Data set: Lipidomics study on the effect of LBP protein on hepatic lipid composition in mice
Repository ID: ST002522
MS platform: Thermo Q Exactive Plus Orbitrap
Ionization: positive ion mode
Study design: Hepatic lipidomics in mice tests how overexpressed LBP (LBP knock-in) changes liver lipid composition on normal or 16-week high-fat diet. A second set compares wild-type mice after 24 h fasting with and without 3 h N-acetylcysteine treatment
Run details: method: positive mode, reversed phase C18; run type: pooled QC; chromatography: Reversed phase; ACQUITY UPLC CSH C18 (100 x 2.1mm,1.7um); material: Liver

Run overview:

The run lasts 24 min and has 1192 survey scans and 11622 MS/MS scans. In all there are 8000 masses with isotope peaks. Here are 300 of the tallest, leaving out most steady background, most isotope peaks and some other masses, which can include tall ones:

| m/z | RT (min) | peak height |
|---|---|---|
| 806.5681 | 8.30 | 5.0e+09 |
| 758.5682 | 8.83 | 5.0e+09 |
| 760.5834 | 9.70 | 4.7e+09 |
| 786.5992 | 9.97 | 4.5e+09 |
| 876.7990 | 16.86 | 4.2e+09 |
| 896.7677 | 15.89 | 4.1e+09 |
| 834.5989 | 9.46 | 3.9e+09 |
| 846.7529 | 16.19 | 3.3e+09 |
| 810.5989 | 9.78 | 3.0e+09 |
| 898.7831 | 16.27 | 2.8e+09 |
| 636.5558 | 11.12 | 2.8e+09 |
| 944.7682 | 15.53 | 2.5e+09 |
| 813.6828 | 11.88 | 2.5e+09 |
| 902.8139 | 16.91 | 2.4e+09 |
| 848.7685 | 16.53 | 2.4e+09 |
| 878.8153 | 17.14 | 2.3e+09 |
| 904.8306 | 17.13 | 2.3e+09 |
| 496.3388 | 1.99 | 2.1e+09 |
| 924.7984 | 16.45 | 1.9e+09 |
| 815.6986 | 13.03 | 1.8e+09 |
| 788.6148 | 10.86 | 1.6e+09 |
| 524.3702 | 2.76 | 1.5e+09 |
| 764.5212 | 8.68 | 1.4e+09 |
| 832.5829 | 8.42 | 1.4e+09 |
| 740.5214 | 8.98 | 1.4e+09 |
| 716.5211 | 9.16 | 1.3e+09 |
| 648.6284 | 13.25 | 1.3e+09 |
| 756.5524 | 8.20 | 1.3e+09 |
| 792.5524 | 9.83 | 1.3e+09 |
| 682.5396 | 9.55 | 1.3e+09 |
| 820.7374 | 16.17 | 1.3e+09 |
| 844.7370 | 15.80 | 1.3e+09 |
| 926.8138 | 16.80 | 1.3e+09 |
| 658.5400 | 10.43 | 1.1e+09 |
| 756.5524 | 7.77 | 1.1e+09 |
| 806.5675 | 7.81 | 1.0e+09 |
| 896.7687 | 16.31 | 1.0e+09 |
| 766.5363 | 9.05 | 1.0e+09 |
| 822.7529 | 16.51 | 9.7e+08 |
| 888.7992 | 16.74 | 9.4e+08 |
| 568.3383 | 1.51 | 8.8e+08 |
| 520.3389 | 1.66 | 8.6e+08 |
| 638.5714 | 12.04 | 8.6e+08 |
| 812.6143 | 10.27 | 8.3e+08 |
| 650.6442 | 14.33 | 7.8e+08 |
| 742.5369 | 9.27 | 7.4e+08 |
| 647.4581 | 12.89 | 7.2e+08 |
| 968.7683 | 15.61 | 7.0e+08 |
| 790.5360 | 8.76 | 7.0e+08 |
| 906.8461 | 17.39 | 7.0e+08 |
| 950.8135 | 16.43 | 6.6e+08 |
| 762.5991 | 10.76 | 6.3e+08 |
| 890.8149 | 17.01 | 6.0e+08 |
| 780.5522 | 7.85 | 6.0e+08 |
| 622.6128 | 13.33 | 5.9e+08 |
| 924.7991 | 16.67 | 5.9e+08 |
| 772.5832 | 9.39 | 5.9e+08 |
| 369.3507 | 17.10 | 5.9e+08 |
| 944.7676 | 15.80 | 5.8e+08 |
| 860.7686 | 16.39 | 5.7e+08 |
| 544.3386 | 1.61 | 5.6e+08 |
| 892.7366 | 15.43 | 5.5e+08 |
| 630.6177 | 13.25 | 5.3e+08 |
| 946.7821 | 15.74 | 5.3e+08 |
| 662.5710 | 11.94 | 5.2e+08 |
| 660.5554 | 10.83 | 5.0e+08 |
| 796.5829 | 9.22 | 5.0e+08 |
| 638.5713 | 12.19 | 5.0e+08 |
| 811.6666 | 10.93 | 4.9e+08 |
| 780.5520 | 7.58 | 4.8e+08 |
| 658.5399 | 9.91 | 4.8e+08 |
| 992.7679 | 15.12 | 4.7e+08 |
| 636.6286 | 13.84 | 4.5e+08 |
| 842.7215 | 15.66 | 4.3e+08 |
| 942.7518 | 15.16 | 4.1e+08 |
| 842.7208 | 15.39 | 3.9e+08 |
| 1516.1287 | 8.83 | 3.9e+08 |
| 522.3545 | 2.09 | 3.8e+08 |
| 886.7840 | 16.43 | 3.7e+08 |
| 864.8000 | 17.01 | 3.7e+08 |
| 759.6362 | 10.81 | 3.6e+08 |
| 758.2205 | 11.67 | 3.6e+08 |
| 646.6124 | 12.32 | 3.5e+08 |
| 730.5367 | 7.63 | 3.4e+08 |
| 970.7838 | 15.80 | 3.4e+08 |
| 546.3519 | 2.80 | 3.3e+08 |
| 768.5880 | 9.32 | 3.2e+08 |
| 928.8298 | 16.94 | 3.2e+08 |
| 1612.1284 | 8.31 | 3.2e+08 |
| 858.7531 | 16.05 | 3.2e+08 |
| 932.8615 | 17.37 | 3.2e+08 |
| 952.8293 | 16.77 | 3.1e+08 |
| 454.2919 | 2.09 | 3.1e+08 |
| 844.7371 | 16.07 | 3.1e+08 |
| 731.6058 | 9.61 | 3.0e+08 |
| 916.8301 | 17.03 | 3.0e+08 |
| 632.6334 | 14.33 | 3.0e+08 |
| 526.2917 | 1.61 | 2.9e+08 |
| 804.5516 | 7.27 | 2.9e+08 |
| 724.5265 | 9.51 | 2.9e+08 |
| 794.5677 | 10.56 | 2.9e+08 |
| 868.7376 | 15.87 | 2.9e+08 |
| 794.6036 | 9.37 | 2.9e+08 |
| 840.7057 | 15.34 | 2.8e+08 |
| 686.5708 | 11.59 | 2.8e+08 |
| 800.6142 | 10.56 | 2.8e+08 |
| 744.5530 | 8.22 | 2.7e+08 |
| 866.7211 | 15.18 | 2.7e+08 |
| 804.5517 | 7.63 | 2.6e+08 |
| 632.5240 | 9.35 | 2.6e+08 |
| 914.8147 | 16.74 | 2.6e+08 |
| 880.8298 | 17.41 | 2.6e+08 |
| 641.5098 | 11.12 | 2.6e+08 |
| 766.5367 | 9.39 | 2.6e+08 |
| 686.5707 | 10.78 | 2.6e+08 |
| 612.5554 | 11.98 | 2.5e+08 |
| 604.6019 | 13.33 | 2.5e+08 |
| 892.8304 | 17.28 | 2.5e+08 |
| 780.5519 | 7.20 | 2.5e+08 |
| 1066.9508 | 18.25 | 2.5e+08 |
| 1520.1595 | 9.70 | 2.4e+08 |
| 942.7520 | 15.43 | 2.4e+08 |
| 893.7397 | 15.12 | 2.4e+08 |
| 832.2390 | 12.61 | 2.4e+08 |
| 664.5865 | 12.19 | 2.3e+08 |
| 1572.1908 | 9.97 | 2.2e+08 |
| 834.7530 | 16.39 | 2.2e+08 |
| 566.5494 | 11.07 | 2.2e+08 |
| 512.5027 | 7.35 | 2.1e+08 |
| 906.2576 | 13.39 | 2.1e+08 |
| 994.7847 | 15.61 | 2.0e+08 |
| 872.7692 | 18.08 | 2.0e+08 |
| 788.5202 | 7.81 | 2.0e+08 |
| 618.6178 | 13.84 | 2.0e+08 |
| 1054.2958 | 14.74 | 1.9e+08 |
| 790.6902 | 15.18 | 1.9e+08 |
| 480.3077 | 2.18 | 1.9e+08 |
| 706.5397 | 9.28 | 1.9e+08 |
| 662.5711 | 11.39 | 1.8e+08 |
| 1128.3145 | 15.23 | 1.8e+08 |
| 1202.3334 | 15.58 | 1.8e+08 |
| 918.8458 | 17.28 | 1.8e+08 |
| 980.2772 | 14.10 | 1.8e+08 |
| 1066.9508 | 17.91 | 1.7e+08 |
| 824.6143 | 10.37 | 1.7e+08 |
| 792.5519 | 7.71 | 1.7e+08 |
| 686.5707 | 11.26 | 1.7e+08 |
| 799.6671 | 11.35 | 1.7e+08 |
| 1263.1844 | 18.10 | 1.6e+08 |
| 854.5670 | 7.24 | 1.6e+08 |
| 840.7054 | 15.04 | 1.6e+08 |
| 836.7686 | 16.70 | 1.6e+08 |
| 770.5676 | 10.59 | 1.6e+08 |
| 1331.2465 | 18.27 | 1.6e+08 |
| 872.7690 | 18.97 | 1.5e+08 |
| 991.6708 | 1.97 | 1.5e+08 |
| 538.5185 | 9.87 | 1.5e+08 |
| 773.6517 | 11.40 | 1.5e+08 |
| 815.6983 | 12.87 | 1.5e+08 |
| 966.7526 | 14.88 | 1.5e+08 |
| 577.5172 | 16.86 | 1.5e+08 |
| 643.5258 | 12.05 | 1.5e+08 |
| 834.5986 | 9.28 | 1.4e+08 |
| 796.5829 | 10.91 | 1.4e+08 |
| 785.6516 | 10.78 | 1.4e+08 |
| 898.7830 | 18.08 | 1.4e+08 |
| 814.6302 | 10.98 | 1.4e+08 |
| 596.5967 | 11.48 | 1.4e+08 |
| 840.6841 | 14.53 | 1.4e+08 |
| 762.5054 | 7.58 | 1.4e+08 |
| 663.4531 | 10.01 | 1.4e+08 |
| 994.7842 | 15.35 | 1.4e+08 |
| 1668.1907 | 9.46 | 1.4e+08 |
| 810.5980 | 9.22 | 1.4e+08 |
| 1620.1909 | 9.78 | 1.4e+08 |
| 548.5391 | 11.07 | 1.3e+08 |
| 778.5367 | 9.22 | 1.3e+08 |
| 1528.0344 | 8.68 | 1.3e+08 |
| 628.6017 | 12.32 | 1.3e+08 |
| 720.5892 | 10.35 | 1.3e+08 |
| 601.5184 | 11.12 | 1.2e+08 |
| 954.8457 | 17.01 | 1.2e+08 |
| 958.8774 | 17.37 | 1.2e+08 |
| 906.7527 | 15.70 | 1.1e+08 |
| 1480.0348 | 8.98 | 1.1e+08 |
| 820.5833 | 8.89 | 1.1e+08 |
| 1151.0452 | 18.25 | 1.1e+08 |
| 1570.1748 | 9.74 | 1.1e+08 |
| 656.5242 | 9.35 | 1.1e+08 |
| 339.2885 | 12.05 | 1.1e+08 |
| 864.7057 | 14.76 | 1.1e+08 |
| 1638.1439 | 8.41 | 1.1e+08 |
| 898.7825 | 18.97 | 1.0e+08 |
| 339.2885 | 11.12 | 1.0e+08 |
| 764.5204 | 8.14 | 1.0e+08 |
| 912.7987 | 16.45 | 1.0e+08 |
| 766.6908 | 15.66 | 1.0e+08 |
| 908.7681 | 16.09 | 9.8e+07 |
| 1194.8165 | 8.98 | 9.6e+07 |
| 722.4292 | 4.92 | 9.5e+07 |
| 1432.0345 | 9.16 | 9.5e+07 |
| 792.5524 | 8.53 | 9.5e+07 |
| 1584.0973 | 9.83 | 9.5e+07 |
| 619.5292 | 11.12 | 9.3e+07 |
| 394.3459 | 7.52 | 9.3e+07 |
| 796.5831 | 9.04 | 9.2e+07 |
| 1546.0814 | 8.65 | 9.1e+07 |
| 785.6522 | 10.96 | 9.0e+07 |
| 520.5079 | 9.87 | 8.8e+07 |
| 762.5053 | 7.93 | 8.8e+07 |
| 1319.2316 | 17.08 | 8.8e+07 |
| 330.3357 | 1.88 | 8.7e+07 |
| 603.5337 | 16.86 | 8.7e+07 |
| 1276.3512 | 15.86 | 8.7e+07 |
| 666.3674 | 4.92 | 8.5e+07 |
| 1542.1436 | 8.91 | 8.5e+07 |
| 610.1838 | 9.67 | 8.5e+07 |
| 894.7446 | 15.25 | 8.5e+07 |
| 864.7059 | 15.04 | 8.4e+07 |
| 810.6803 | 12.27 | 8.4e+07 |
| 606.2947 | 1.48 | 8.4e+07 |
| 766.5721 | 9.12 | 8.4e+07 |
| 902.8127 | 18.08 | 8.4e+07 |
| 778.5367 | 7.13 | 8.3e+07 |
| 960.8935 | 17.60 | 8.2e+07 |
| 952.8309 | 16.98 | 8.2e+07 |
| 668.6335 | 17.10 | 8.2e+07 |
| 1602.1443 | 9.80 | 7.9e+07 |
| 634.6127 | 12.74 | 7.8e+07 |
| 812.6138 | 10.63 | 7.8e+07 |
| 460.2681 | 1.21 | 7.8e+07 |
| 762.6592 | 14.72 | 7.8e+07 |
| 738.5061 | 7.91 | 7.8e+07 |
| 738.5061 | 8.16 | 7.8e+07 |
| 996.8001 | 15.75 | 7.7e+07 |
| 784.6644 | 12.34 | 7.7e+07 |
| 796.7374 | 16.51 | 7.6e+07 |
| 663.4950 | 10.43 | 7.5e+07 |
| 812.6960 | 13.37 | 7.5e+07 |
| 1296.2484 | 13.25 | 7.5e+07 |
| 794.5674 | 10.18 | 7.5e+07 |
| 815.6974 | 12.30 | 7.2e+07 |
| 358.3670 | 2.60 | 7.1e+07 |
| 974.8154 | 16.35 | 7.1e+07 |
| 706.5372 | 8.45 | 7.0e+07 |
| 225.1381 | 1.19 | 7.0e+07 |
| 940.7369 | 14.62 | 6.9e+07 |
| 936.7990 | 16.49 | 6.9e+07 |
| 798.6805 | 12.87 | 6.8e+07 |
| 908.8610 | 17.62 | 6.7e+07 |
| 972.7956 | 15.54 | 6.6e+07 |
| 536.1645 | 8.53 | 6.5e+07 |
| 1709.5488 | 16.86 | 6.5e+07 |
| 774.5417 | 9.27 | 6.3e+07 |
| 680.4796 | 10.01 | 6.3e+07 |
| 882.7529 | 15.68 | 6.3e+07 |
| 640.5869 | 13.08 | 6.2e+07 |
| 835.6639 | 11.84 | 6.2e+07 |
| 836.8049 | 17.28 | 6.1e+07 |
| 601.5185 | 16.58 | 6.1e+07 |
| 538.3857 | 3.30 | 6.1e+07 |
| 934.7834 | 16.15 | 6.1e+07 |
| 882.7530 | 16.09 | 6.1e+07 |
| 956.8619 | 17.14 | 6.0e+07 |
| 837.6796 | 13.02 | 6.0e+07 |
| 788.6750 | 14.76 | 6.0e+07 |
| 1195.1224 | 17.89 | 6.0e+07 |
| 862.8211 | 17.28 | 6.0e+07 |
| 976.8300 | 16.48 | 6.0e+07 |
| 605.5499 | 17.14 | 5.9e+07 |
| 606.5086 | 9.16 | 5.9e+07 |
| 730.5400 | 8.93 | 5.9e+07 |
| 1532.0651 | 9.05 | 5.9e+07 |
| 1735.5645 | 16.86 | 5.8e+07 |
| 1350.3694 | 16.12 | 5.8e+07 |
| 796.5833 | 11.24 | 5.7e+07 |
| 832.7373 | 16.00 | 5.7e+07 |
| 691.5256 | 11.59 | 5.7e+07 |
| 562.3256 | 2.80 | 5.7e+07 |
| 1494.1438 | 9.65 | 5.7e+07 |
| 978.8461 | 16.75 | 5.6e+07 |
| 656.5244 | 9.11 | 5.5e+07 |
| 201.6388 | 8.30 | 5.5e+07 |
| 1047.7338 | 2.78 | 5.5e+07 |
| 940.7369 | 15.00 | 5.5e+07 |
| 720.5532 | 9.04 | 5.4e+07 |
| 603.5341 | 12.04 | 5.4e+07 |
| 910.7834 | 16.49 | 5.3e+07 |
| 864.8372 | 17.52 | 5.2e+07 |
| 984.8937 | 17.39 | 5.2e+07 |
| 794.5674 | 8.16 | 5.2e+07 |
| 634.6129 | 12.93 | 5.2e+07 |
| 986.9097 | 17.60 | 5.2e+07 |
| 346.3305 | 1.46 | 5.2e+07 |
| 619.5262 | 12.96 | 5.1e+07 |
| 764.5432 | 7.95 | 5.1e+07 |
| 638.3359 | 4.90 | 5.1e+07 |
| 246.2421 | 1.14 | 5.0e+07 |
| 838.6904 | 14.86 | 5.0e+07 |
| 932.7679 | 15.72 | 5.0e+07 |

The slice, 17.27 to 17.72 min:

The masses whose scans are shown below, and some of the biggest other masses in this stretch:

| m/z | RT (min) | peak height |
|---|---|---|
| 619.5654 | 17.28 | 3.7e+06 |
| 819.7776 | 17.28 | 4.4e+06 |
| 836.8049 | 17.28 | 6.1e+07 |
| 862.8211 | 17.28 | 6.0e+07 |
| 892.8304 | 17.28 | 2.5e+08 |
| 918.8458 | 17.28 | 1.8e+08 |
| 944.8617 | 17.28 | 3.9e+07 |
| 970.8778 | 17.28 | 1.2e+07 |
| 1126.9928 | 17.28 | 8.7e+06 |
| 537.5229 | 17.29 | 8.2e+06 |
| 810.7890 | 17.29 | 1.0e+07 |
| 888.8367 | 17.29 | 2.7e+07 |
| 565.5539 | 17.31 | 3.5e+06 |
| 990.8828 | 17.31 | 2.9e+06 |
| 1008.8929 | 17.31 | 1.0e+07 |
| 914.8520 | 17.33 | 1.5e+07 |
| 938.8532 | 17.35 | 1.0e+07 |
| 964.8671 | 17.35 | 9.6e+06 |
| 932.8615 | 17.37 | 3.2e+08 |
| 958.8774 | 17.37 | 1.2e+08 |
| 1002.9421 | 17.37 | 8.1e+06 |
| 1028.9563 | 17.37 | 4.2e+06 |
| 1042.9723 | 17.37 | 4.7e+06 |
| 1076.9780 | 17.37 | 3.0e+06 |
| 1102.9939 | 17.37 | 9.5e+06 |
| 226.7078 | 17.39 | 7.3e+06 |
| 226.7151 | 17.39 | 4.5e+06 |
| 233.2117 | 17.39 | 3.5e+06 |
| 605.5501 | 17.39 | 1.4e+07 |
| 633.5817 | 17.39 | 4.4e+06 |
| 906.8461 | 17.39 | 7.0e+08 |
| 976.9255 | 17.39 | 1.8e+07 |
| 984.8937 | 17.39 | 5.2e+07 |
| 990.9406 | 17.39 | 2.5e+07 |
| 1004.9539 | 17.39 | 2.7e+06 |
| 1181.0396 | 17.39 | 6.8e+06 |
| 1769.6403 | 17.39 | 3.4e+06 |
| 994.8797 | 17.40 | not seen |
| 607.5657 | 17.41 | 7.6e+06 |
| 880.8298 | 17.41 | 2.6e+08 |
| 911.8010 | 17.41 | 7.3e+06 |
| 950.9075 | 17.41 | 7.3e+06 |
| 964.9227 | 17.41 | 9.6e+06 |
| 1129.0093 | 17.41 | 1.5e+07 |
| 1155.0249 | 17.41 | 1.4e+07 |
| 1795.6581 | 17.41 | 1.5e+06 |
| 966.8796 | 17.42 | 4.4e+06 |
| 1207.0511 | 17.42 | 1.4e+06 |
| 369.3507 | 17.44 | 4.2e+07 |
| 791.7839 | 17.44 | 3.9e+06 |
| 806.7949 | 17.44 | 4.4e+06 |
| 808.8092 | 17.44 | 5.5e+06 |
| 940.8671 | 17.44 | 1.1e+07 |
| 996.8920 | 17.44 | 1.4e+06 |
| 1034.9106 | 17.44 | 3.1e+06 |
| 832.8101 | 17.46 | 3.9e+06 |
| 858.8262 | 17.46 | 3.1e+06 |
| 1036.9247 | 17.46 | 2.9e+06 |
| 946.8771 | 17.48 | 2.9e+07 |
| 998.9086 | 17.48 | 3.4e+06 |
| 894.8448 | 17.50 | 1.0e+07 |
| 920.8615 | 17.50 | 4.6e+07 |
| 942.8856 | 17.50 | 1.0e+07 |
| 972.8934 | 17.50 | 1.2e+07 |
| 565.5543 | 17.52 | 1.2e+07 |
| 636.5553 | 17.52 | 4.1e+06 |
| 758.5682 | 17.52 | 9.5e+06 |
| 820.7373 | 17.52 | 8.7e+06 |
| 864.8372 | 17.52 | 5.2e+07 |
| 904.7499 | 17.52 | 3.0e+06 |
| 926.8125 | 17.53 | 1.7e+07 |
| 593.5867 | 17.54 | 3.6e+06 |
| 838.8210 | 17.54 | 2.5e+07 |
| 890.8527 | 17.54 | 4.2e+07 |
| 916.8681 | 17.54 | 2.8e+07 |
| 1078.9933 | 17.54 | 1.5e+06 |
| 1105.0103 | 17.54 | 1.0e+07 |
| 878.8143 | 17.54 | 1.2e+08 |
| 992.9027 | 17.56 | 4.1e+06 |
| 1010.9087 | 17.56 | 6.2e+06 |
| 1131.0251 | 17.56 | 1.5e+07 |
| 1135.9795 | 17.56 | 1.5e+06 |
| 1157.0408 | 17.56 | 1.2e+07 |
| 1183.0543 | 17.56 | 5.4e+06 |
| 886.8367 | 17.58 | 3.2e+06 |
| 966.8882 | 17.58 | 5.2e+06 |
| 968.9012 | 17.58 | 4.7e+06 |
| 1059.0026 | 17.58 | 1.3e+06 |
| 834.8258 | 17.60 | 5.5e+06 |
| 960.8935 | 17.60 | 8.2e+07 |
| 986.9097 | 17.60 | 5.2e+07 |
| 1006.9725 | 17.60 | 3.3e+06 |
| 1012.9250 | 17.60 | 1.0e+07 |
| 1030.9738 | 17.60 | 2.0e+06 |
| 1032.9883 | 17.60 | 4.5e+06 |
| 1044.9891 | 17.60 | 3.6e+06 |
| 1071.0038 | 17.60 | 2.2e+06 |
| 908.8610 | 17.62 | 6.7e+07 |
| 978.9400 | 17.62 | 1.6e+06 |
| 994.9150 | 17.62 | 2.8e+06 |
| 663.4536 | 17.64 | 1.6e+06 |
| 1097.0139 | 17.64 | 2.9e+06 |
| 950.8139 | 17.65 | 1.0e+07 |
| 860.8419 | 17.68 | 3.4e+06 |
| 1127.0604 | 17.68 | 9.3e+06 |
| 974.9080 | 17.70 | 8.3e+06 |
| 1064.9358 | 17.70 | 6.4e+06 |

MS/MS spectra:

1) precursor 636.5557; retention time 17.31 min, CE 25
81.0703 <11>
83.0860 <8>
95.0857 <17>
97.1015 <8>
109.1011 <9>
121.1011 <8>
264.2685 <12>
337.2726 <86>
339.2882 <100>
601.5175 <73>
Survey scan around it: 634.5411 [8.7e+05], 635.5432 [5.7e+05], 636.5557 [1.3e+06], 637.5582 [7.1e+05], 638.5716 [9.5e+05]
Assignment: Lipid: DG 18:1_18:2 (C39H70O5, [M+NH4]+). Double-bond positions are not determined.
Peak assignments: 81.0703 C6H9+; 83.0860 C6H11+; 95.0857 C7H11+; 97.1015 C7H13+; 109.1011 C8H13+; 121.1011 C9H13+; 264.2685 C18H34N+; 601.5175 C39H69O4+ (H2O + NH3 lost)

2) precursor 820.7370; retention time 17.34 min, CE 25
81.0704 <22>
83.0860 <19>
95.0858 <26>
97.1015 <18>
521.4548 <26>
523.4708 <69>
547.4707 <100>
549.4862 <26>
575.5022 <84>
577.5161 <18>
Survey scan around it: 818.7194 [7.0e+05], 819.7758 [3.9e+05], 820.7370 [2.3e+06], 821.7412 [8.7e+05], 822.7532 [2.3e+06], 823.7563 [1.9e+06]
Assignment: Level 3: TG 48:2 | C51H94O6 | [M+NH4]+. Sum composition; the individual chains are not resolved.
Peak assignments: 81.0704 C6H9+; 83.0860 C6H11+; 95.0858 C7H11+; 97.1015 C7H13+; 523.4708 C33H63O4+; 547.4707 C35H63O4+; 575.5022 C37H67O4+

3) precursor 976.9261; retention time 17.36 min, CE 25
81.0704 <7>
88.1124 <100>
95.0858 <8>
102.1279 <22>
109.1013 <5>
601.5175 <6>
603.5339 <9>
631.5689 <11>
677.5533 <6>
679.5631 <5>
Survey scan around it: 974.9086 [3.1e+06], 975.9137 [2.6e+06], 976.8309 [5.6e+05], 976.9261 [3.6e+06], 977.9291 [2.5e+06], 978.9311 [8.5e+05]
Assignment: Best ion formula, uncertain: C62H122NO6+. A better scan would help confirm this.
Peak assignments: 81.0704 C6H9+; 95.0858 C7H11+; 109.1013 C8H13+

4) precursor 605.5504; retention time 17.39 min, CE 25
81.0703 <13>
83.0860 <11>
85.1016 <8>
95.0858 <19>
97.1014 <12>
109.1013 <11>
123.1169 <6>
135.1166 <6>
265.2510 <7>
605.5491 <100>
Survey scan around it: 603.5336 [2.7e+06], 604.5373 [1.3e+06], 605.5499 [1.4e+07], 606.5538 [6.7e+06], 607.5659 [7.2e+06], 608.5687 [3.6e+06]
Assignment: The ion is C39H73O4+.
Peak assignments: 81.0703 C6H9+; 83.0860 C6H11+; 85.1016 C6H13+; 95.0858 C7H11+; 97.1014 C7H13+; 109.1013 C8H13+; 123.1169 C9H15+; 135.1166 C10H15+; 605.5491 C39H73O4+ precursor

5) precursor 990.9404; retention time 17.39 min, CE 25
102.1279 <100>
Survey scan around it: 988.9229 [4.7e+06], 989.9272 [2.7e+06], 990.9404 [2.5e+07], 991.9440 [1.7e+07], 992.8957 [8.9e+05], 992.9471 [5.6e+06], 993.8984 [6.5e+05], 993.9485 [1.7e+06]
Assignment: Best ion formula, uncertain: C63H124NO6+.

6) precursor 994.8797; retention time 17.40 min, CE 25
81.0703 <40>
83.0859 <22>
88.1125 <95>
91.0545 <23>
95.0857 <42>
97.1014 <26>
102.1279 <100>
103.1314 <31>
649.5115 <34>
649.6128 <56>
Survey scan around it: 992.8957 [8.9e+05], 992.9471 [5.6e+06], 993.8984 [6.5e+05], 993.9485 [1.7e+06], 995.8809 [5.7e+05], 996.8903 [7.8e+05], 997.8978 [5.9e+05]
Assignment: Best ion formula, uncertain: C64H116NO6+.
Peak assignments: 81.0703 C6H9+; 83.0859 C6H11+; 91.0545 C7H7+; 95.0857 C7H11+; 97.1014 C7H13+; 649.6128 C42H81O4+

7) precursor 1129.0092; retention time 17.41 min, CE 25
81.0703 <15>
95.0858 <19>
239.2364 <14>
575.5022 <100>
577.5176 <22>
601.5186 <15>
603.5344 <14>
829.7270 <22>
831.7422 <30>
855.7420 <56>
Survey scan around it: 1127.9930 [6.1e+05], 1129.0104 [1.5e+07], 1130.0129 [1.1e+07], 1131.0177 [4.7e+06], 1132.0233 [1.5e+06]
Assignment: By mass alone: 95.0858 C7H11+, 81.0703 C6H9+. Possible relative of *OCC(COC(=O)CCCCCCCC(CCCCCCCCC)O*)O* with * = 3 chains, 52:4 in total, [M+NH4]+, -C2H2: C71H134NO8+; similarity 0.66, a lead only.

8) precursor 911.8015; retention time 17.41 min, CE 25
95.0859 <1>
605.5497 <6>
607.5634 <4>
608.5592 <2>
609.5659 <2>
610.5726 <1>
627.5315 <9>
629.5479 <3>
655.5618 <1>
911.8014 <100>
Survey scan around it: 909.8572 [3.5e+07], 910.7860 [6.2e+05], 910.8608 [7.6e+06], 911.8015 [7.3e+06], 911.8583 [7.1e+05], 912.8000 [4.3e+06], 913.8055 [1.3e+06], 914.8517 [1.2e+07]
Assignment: Likely formula C57H108O6 ([M+Na]+, ion C57H108NaO6+). Likely class: Glycerolipids.
Peak assignments: 95.0859 C7H11+; 607.5634 C37H76NaO4+; 627.5315 C39H72NaO4+; 629.5479 C39H74NaO4+; 655.5618 C41H76NaO4+; 911.8014 C57H108NaO6+ precursor

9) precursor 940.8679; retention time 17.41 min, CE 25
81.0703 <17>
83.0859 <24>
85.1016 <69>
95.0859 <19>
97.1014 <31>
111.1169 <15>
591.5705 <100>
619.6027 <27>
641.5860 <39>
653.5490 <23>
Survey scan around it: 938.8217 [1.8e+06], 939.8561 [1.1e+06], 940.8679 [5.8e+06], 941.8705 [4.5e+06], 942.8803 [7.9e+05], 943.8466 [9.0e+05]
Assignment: Best ion formula, uncertain: C61H114NO5+.
Peak assignments: 81.0703 C6H9+; 83.0859 C6H11+; 85.1016 C6H13+; 95.0859 C7H11+; 97.1014 C7H13+; 111.1169 C8H15+; 591.5705 C39H75O3+; 619.6027 C41H79O3+; 641.5860 C43H77O3+

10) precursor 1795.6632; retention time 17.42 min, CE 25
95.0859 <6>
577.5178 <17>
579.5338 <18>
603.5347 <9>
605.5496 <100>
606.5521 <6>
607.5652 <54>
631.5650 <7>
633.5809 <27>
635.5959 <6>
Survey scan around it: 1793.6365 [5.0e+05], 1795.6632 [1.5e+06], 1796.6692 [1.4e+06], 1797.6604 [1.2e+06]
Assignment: Best ion formula, uncertain: C114H220NO12+. Another ion of the same compound would help confirm this. Some main peaks are unassigned, so the spectrum may be mixed.

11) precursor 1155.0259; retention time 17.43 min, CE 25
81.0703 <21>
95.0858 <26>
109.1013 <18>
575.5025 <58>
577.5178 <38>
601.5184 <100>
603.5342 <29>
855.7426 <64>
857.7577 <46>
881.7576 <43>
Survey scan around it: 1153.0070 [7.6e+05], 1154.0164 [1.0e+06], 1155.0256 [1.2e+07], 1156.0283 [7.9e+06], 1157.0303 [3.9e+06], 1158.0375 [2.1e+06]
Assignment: The ion is C73H136NO8+.
Peak assignments: 81.0703 C6H9+; 95.0858 C7H11+; 109.1013 C8H13+; 855.7426 C55H99O6+; 857.7577 C55H101O6+; 881.7576 C57H101O6+

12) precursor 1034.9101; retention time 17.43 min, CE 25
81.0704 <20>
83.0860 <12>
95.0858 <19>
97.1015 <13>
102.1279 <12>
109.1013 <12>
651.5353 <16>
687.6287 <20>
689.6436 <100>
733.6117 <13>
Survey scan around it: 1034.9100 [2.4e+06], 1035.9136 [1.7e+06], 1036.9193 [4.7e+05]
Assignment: The ion is C67H120NO6+.
Peak assignments: 81.0704 C6H9+; 83.0860 C6H11+; 95.0858 C7H11+; 97.1015 C7H13+; 109.1013 C8H13+; 651.5353 C43H71O4+; 687.6287 C45H83O4+; 689.6436 C45H85O4+; 733.6117 C49H81O4+

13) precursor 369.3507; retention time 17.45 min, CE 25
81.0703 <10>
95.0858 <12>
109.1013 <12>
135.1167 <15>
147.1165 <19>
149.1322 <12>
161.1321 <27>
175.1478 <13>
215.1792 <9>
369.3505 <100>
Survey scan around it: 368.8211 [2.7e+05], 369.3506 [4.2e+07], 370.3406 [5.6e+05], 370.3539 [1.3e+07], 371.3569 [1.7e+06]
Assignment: The ion is C27H45+. Likely class: Steroids and steroid derivatives.
Peak assignments: 81.0703 C6H9+; 95.0858 C7H11+; 109.1013 C8H13+; 135.1167 C10H15+; 147.1165 C11H15+; 149.1322 C11H17+; 161.1321 C12H17+; 175.1478 C13H19+; 215.1792 C16H23+; 369.3505 C27H45+ precursor

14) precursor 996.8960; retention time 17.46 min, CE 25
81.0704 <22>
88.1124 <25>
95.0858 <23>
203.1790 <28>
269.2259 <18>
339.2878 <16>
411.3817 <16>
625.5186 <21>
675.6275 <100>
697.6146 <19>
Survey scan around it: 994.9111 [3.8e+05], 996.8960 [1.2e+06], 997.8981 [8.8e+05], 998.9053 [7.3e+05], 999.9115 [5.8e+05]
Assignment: By mass alone: 95.0858 C7H11+, 88.1124 C5H14N+, 81.0704 C6H9+.

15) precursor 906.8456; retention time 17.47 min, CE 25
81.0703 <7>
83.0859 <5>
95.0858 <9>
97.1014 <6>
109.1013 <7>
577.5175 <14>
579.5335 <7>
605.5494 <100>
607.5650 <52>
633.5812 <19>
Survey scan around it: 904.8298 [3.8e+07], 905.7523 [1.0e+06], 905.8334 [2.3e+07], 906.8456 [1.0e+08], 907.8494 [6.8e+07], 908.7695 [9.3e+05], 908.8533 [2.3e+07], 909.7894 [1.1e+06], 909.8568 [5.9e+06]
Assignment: Elutes with scan 8, and the two masses fit one molecule, C57H108O6, as [M+Na]+ there and [M+NH4]+ here. Lipid: TG 54:1 (C57H108O6, [M+NH4]+).
Peak assignments: 81.0703 C6H9+; 83.0859 C6H11+; 95.0858 C7H11+; 97.1014 C7H13+; 109.1013 C8H13+; 577.5175 C37H69O4+; 579.5335 C37H71O4+; 605.5494 C39H73O4+; 607.5650 C39H75O4+; 633.5812 C41H77O4+

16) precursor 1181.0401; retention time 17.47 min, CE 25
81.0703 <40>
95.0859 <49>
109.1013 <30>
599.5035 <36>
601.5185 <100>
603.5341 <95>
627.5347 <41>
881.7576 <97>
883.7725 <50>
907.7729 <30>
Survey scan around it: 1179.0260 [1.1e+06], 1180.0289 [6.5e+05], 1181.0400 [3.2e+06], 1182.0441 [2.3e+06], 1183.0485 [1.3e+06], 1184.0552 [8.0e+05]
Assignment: Likely formula C75H134O8 ([M+NH4]+, ion C75H138NO8+). Likely class: Glycerolipids.
Chance of each structure for C75H134O8 [M+NH4]+: CCCCCC=CCC=CCCCCCCCC(=O)OC(CCCCCCCCCCC)CCCCCC(=O)OCC(COC(=O)CCCCCCCC=CCCCCCCCC)OC(=O)CCCCCCCC=CCC=CCCCCC (in silico), p=0.14; something else, p=0.86
Peak assignments: 81.0703 C6H9+; 95.0859 C7H11+; 109.1013 C8H13+; 881.7576 C57H101O6+; 883.7725 C57H103O6+; 907.7729 C59H103O6+

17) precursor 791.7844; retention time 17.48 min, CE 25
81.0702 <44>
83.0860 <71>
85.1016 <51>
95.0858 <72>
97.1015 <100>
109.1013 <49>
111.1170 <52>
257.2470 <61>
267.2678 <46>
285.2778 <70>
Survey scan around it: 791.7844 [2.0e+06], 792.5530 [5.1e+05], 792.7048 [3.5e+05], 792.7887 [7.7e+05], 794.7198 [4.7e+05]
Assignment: By mass alone: 111.1170 C8H15+, 109.1013 C8H13+, 97.1015 C7H13+, 95.0858 C7H11+, 85.1016 C6H13+, 83.0860 C6H11+, 81.0702 C6H9+.

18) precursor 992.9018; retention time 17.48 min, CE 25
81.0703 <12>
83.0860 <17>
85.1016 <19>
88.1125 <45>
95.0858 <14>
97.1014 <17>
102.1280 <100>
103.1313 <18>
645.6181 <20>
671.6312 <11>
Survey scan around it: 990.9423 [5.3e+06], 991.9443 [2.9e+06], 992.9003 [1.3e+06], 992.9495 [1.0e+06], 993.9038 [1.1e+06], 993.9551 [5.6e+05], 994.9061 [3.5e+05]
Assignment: By mass alone: 102.1280 C6H16N+, 97.1014 C7H13+, 95.0858 C7H11+, 88.1125 C5H14N+, 85.1016 C6H13+, 83.0860 C6H11+, 81.0703 C6H9+.

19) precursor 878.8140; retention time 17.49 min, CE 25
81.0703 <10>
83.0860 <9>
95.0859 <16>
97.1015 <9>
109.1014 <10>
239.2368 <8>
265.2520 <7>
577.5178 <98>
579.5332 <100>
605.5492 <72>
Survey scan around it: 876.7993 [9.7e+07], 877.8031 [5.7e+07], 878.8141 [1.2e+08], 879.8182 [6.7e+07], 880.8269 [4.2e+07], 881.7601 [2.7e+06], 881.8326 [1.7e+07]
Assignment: [M+NH4]+ of TG 52:1, C55H104O6 (rule-based lipid annotation).
Peak assignments: 81.0703 C6H9+; 83.0860 C6H11+; 95.0859 C7H11+; 97.1015 C7H13+; 109.1014 C8H13+; 239.2368 C16H31O+; 265.2520 C18H33O+; 577.5178 C37H69O4+; 579.5332 C37H71O4+; 605.5492 C39H73O4+

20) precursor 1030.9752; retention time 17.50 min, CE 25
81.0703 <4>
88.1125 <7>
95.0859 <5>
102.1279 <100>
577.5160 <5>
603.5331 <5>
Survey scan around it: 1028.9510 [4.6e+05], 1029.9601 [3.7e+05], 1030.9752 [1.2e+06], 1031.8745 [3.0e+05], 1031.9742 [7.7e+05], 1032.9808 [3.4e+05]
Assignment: Best ion formula, uncertain: C66H128NO6+.
Peak assignments: 81.0703 C6H9+; 95.0859 C7H11+; 603.5331 C39H71O4+

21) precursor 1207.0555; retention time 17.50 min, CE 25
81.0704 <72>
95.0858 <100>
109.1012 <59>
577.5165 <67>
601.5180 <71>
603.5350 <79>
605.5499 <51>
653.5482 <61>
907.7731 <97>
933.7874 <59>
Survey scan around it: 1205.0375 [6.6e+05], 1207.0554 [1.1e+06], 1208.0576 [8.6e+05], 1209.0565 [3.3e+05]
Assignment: By mass alone: 109.1012 C8H13+, 95.0858 C7H11+, 81.0704 C6H9+.

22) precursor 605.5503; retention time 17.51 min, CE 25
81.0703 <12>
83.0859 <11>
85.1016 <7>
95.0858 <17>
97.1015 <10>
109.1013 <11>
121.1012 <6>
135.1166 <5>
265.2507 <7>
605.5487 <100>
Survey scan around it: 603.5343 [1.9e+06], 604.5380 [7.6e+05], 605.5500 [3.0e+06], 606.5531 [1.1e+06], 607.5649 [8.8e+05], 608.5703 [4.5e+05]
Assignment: Comes out with scan 15, whose fragments include this mass, so it may be a piece broken off in the ion source. Going by this scan only: The ion is C39H73O4+.
Peak assignments: 81.0703 C6H9+; 83.0859 C6H11+; 85.1016 C6H13+; 95.0858 C7H11+; 97.1015 C7H13+; 109.1013 C8H13+; 121.1012 C9H13+; 135.1166 C10H15+; 605.5487 C39H73O4+ precursor

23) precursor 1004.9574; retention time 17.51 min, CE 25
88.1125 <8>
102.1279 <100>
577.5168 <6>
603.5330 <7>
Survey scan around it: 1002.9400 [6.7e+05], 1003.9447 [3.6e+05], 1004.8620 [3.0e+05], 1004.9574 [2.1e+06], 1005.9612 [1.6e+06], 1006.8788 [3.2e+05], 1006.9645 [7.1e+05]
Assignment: Best ion formula, uncertain: C64H126NO6+. A better scan would help confirm this.

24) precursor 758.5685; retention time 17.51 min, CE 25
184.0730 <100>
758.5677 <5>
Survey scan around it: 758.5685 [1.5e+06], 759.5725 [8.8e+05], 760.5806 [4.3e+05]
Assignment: Lipid PC 34:2 (C42H80NO8P, [M+H]+); chains and positions are not fixed.
Peak assignments: 184.0730 C5H15NO4P+; 758.5677 C42H81NO8P+ precursor

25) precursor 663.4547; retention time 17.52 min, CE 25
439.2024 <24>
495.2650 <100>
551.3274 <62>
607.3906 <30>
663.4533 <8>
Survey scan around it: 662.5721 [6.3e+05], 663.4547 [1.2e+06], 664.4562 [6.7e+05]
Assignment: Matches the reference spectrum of Tris(2,4-di-tert-butylphenyl)phosphate. Formula C42H63O4P, ion [M+H]+, structure CC(C)(C)c1ccc(OP(=O)(Oc2ccc(C(C)(C)C)cc2C(C)(C)C)Oc2ccc(C(C)(C)C)cc2C(C)(C)C)c(C(C)(C)C)c1.
Peak assignments: 439.2024 C26H32O4P+; 495.2650 C30H40O4P+; 551.3274 C34H48O4P+; 607.3906 C38H56O4P+ (C4H8 lost); 663.4533 C42H64O4P+ precursor

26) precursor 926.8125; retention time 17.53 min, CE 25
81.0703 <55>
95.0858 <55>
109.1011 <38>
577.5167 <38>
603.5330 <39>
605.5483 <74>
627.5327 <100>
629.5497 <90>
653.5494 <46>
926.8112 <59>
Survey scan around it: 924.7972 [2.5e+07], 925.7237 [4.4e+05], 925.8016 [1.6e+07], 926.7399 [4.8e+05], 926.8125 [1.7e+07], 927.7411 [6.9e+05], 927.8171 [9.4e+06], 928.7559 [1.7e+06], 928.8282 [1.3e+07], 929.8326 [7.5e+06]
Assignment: triacylglycerol; TG 56:5; C59H104O6; [M+NH4]+.
Peak assignments: 81.0703 C6H9+; 95.0858 C7H11+; 109.1011 C8H13+; 629.5497 C41H73O4+; 653.5494 C43H73O4+; 926.8112 C59H108NO6+ precursor

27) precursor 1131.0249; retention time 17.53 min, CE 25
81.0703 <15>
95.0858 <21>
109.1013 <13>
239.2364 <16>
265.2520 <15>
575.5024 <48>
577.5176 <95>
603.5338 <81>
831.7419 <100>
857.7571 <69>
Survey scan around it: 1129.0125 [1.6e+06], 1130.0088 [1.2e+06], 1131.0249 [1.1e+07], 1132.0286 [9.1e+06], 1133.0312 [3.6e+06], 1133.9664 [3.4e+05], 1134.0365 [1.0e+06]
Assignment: Best ion formula, uncertain: C71H136NO8+.
Peak assignments: 81.0703 C6H9+; 95.0858 C7H11+; 109.1013 C8H13+; 239.2364 C16H31O+; 265.2520 C18H33O+; 831.7419 C53H99O6+; 857.7571 C55H101O6+

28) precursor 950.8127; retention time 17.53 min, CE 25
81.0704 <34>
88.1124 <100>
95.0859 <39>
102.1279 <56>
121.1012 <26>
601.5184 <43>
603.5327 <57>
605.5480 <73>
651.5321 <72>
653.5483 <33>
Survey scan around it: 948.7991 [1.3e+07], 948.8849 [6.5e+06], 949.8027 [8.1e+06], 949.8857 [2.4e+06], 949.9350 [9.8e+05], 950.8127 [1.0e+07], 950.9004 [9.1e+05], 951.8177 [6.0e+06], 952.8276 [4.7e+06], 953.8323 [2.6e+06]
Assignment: The ion is C61H108NO6+.
Peak assignments: 81.0704 C6H9+; 95.0859 C7H11+; 121.1012 C9H13+; 601.5184 C39H69O4+

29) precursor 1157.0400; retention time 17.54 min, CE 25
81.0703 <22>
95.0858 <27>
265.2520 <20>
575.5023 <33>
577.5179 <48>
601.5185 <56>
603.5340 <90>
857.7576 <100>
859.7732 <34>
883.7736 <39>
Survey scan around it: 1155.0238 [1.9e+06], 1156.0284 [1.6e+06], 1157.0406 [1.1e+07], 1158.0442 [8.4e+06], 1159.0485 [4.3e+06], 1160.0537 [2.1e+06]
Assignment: Likely formula C73H134O8 ([M+NH4]+, ion C73H138NO8+).
Peak assignments: 81.0703 C6H9+; 95.0858 C7H11+; 265.2520 C18H33O+; 857.7576 C55H101O6+; 859.7732 C55H103O6+; 883.7736 C57H103O6+

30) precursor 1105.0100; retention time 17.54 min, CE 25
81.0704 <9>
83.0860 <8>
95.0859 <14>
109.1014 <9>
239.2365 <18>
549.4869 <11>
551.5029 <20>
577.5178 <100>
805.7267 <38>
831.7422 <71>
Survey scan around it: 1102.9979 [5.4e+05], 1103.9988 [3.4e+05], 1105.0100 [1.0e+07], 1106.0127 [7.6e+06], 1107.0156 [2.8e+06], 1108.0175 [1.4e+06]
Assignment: The ion is C69H134NO8+. Likely class: Glycerolipids.
Peak assignments: 81.0704 C6H9+; 83.0860 C6H11+; 95.0859 C7H11+; 109.1014 C8H13+; 239.2365 C16H31O+; 805.7267 C51H97O6+; 831.7422 C53H99O6+

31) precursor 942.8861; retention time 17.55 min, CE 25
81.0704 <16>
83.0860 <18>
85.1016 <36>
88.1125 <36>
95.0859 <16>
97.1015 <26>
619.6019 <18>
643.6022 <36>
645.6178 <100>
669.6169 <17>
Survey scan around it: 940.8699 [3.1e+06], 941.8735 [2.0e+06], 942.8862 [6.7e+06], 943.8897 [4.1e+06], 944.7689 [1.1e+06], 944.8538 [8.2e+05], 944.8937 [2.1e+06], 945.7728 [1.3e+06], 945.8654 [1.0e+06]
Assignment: By mass alone: 97.1015 C7H13+, 95.0859 C7H11+, 88.1125 C5H14N+, 85.1016 C6H13+, 83.0860 C6H11+, 81.0704 C6H9+.

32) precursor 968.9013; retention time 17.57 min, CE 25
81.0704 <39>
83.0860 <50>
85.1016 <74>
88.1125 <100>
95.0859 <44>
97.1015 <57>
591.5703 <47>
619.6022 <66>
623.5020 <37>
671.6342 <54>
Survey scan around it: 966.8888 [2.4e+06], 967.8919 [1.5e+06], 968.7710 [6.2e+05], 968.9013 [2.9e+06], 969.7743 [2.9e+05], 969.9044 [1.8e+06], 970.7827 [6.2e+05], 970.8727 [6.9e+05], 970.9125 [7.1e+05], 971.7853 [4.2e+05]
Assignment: Best ion formula, uncertain: C63H118NO5+. A better scan would help confirm this.
Peak assignments: 81.0704 C6H9+; 83.0860 C6H11+; 85.1016 C6H13+; 95.0859 C7H11+; 97.1015 C7H13+; 591.5703 C39H75O3+; 619.6022 C41H79O3+; 671.6342 C45H83O3+

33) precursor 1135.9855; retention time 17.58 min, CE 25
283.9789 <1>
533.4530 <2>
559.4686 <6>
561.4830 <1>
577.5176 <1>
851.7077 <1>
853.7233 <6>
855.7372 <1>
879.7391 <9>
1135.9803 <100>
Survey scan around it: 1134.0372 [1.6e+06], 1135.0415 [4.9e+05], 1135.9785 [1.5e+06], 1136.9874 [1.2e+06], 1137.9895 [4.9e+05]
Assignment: Likely formula C71H132O8 ([M+Na]+, ion C71H132NaO8+). Likely class: Glycerolipids. Another ion of the same compound would help confirm this.
Peak assignments: 851.7077 C53H96NaO6+; 853.7233 C53H98NaO6+; 879.7391 C55H100NaO6+; 1135.9803 C71H132NaO8+ precursor

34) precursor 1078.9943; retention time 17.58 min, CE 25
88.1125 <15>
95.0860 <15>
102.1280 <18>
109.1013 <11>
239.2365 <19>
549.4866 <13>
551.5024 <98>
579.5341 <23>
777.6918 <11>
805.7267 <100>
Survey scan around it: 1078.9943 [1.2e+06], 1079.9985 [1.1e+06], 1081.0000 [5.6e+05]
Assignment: Likely CCCCCCCCCCCCCCCC(=O)OCC(COC(=O)CCCC(CCCCCCCCCCC)OC(=O)CCCCCCCCCCCCCCC)OC(=O)CCCCCCCCCCCCCCC or a close isomer (C67H128O8, [M+NH4]+).
Peak assignments: 95.0860 C7H11+; 109.1013 C8H13+; 239.2365 C16H31O+; 805.7267 C51H97O6+

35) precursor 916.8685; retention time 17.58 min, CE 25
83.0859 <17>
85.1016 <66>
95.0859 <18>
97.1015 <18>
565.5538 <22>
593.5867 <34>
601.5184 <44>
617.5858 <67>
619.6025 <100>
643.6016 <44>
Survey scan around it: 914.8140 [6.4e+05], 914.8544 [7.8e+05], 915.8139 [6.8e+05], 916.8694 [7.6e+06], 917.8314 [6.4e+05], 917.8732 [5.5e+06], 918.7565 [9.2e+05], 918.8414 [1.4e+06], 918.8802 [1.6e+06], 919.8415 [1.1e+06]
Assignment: Best ion formula, uncertain: C59H114NO5+. A better scan would help confirm this.
Peak assignments: 83.0859 C6H11+; 85.1016 C6H13+; 95.0859 C7H11+; 97.1015 C7H13+; 593.5867 C39H77O3+; 617.5858 C41H77O3+; 619.6025 C41H79O3+; 643.6016 C43H79O3+

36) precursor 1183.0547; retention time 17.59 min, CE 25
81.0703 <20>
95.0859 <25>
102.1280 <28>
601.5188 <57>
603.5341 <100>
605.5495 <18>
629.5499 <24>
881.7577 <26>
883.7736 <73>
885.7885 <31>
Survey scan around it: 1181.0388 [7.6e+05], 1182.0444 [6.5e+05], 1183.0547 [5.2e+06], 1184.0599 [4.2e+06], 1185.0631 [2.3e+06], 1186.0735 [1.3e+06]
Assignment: By mass alone: 102.1280 C6H16N+, 95.0859 C7H11+, 81.0703 C6H9+.

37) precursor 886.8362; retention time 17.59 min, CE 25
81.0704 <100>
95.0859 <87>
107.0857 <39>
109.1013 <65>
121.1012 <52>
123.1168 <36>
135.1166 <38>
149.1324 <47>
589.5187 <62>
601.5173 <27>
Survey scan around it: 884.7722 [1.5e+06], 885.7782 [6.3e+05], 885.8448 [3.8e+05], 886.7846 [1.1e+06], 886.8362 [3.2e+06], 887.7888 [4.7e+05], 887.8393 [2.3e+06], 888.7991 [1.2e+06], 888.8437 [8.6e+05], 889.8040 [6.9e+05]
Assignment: Best ion formula, uncertain: C61H108NO2+.
Peak assignments: 81.0704 C6H9+; 95.0859 C7H11+; 107.0857 C8H11+; 109.1013 C8H13+; 121.1012 C9H13+; 123.1168 C9H15+; 135.1166 C10H15+; 149.1324 C11H17+

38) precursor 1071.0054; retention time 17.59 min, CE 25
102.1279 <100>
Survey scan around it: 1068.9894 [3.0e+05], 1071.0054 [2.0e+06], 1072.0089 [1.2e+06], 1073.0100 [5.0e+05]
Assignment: Best ion formula, uncertain: C69H132NO6+. A better scan would help confirm this.

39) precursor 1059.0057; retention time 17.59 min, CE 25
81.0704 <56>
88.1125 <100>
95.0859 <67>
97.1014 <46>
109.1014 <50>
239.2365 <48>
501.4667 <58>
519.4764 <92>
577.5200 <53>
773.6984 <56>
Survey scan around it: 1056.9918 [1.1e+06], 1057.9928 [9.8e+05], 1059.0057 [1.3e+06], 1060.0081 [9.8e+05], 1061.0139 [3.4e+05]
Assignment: By mass alone: 109.1014 C8H13+, 97.1014 C7H13+, 95.0859 C7H11+, 88.1125 C5H14N+, 81.0704 C6H9+.

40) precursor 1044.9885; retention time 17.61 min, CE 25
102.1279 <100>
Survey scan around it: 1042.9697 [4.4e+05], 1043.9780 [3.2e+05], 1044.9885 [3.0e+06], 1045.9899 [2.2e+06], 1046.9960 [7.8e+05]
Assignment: Best ion formula, uncertain: C67H130NO6+.

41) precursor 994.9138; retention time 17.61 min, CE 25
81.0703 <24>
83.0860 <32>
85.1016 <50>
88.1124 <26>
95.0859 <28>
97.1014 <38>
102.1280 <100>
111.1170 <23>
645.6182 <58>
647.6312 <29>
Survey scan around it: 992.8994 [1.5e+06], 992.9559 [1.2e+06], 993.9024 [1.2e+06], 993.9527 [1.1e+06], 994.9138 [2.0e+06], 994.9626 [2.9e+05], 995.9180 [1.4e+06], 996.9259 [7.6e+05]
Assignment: Best ion formula, uncertain: C65H120NO5+. Another ion of the same compound would help confirm this.
Peak assignments: 81.0703 C6H9+; 83.0860 C6H11+; 85.1016 C6H13+; 88.1124 C5H14N+; 95.0859 C7H11+; 97.1014 C7H13+; 102.1280 C6H16N+; 111.1170 C8H15+; 645.6182 C43H81O3+

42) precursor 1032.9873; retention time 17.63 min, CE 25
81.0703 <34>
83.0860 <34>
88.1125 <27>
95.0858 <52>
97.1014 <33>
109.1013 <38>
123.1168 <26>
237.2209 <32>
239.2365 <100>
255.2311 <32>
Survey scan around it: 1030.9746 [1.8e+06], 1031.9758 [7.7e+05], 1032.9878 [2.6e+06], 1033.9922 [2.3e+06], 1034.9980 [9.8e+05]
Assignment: Best ion formula, uncertain: C66H130NO6+. A better scan would help confirm this.
Peak assignments: 81.0703 C6H9+; 83.0860 C6H11+; 95.0858 C7H11+; 97.1014 C7H13+; 109.1013 C8H13+; 123.1168 C9H15+; 237.2209 C16H29O+; 239.2365 C16H31O+

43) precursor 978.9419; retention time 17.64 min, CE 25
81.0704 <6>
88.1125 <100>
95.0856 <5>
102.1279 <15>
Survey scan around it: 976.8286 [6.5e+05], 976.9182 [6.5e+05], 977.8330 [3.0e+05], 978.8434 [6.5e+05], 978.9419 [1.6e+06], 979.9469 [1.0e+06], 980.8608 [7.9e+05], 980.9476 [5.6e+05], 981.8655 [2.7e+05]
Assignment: The ion is C62H124NO6+. Likely class: Glycerolipids. A better scan would help confirm this.
Peak assignments: 81.0704 C6H9+; 95.0856 C7H11+

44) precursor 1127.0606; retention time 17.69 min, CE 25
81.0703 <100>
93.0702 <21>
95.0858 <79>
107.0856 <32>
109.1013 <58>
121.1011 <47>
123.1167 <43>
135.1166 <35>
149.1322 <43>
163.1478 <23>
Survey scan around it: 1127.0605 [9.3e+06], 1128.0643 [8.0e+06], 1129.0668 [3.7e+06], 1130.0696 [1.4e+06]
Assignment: Best ion formula, uncertain: C80H136NO+.
Chance of each structure for C80H132O [M+NH4]+: Dolichol-16, CC(C)=CCCC(C)=CCCC(C)=CCCC(C)=CCCC(C)=CCCC(C)=CCCC(C)=CCCC(C)=CCCC(C)=CCCC(C)=CCCC(C)=CCCC(C)=CCCC(C)=CCCC(C)=CCCC(C)=CCCC(C)CCO, p=0.29; something else, p=0.71
Peak assignments: 81.0703 C6H9+; 93.0702 C7H9+; 95.0858 C7H11+; 107.0856 C8H11+; 109.1013 C8H13+; 121.1011 C9H13+; 123.1167 C9H15+; 135.1166 C10H15+; 149.1322 C11H17+; 163.1478 C12H19+

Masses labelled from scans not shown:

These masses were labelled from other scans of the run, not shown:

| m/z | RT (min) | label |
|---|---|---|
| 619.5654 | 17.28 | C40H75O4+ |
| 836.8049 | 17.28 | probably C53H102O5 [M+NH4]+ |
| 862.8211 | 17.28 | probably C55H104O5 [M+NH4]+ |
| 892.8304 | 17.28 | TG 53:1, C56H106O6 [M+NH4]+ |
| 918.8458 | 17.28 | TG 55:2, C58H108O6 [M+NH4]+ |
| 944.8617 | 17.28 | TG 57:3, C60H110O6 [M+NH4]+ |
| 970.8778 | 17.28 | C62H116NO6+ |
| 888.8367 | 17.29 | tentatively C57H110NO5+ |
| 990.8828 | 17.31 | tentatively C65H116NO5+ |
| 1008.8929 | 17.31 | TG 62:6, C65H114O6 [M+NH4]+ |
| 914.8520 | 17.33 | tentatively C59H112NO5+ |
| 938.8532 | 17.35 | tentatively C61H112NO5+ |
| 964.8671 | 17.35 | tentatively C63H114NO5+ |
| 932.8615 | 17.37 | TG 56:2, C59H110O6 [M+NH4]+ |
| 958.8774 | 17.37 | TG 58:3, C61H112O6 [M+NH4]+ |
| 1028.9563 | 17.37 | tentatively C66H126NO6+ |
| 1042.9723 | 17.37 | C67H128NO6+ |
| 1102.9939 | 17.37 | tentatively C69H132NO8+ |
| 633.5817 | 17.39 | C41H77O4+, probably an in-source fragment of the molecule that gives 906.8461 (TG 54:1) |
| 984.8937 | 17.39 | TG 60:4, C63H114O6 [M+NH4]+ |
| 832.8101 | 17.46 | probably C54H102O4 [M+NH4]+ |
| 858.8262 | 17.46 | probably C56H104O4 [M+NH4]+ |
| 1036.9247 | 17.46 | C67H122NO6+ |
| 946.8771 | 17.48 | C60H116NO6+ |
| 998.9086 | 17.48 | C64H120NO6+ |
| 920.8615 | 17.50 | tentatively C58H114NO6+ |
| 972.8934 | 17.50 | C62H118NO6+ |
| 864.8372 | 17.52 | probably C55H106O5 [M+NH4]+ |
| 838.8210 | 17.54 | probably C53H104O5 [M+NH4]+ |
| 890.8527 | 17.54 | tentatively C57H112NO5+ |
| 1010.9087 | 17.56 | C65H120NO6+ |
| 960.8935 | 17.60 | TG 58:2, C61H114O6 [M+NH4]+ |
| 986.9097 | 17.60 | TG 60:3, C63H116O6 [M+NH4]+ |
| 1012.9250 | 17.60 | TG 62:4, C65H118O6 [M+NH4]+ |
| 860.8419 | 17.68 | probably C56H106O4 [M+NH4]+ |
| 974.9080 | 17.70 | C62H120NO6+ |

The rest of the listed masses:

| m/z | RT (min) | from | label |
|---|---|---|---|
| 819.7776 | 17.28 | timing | probably [M+H]+ of the molecule that gives 836.8049 (C53H102O5) |
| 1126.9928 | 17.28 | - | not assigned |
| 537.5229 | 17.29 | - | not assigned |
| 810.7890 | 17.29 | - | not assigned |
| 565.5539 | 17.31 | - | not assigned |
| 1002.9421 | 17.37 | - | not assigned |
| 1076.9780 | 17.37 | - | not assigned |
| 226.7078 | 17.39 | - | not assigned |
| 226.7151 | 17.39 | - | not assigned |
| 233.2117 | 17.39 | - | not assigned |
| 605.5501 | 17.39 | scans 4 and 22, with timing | C39H73O4+, probably an in-source fragment of the molecule that gives 906.8461 (TG 54:1) |
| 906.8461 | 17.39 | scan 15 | TG 54:1, C57H108O6 [M+NH4]+ |
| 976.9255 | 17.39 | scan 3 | tentatively C62H122NO6+ |
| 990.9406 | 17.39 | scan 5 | tentatively C63H124NO6+ |
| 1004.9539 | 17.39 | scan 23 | tentatively C64H126NO6+ |
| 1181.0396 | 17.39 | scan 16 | probably C75H134O8 [M+NH4]+ |
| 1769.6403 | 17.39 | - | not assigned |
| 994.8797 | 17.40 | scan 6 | tentatively C64H116NO6+ (not in the survey scan, so doubtful) |
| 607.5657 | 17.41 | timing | probably an in-source fragment of the molecule that gives 906.8461 (TG 54:1) |
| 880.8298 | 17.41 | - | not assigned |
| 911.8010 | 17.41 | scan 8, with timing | probably [M+Na]+ of the molecule that gives 906.8461 (TG 54:1) |
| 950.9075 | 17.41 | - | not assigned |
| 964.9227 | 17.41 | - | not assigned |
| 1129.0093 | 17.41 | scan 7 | not assigned |
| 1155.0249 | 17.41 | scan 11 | C73H136NO8+ |
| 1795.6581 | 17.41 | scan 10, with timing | probably [2M+NH4]+ of the molecule that gives 906.8461 (TG 54:1) |
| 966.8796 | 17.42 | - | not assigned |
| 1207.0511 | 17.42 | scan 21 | not assigned |
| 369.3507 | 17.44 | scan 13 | C27H45+ |
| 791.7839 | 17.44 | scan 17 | not assigned |
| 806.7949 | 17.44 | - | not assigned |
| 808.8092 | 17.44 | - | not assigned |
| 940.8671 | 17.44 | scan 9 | tentatively C61H114NO5+ |
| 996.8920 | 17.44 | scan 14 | not assigned |
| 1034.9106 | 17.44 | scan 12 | C67H120NO6+ |
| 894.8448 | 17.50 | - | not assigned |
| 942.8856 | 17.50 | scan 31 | not assigned |
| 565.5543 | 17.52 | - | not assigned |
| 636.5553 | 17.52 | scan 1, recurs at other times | DG 18:1_18:2, C39H70O5 [M+NH4]+ (perhaps background, or a peak's tail) |
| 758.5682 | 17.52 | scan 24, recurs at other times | PC 34:2, C42H80NO8P [M+H]+ (perhaps background, or a peak's tail) |
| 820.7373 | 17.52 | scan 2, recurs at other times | TG 48:2, C51H94O6 [M+NH4]+ (perhaps background, or a peak's tail) |
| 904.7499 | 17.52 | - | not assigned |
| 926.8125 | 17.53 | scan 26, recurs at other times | TG 56:5, C59H104O6 [M+NH4]+ (perhaps background, or a peak's tail) |
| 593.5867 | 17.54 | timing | probably an in-source fragment of the molecule that gives 916.8681 (tentatively C59H114NO5+) |
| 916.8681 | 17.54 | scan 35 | tentatively C59H114NO5+ |
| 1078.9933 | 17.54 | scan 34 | likely CCCCCCCCCCCCCCCC(=O)OCC(COC(=O)CCCC(CCCCCCCCCCC)OC(=O)CCCCCCCCCCCCCCC)OC(=O)CCCCCCCCCCCCCCC or an isomer, C67H128O8 [M+NH4]+ |
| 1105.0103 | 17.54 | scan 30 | C69H134NO8+ |
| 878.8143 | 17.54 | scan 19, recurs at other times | TG 52:1, C55H104O6 [M+NH4]+ (perhaps background, or a peak's tail) |
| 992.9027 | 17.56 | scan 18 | not assigned |
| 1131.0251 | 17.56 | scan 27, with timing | probably [M+NH4]+ of the molecule that gives 1135.9795 (C71H132O8) |
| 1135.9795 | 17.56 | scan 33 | probably C71H132O8 [M+Na]+ |
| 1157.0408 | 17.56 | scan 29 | probably C73H134O8 [M+NH4]+ |
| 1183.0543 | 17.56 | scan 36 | not assigned |
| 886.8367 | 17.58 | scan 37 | tentatively C61H108NO2+ |
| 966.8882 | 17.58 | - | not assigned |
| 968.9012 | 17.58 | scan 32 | tentatively C63H118NO5+ |
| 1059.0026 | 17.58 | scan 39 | not assigned |
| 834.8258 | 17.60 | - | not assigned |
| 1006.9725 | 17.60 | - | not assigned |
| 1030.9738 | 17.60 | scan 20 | tentatively C66H128NO6+ |
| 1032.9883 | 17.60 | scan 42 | tentatively C66H130NO6+ |
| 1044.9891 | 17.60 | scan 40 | tentatively C67H130NO6+ |
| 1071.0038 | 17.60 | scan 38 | tentatively C69H132NO6+ |
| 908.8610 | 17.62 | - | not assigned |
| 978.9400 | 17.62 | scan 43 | probably C62H124NO6+ |
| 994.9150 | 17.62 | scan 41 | tentatively C65H120NO5+ |
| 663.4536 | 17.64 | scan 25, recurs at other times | putatively Tris(2,4-di-tert-butylphenyl)phosphate, C42H63O4P [M+H]+, usually a lab contaminant (perhaps background, or a peak's tail) |
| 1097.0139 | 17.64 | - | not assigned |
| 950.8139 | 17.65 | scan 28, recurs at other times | C61H108NO6+ (perhaps background, or a peak's tail) |
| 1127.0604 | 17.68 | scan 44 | tentatively C80H136NO+ |
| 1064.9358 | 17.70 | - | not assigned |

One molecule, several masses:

- At 17.28 min, 2 masses probably come from one molecule, C53H102O5: 836.8049 [M+NH4]+ and 819.7776 [M+H]+.
- At 17.39 min, 6 masses probably come from one molecule, TG 54:1 (C57H108O6): 906.8461 [M+NH4]+, 911.8010 [M+Na]+, 1795.6581 [2M+NH4]+, 605.5501 fragment, 607.5657 fragment and 633.5817 fragment.
- At 17.56 min, 2 masses probably come from one molecule, C71H132O8: 1135.9795 [M+Na]+ and 1131.0251 [M+NH4]+.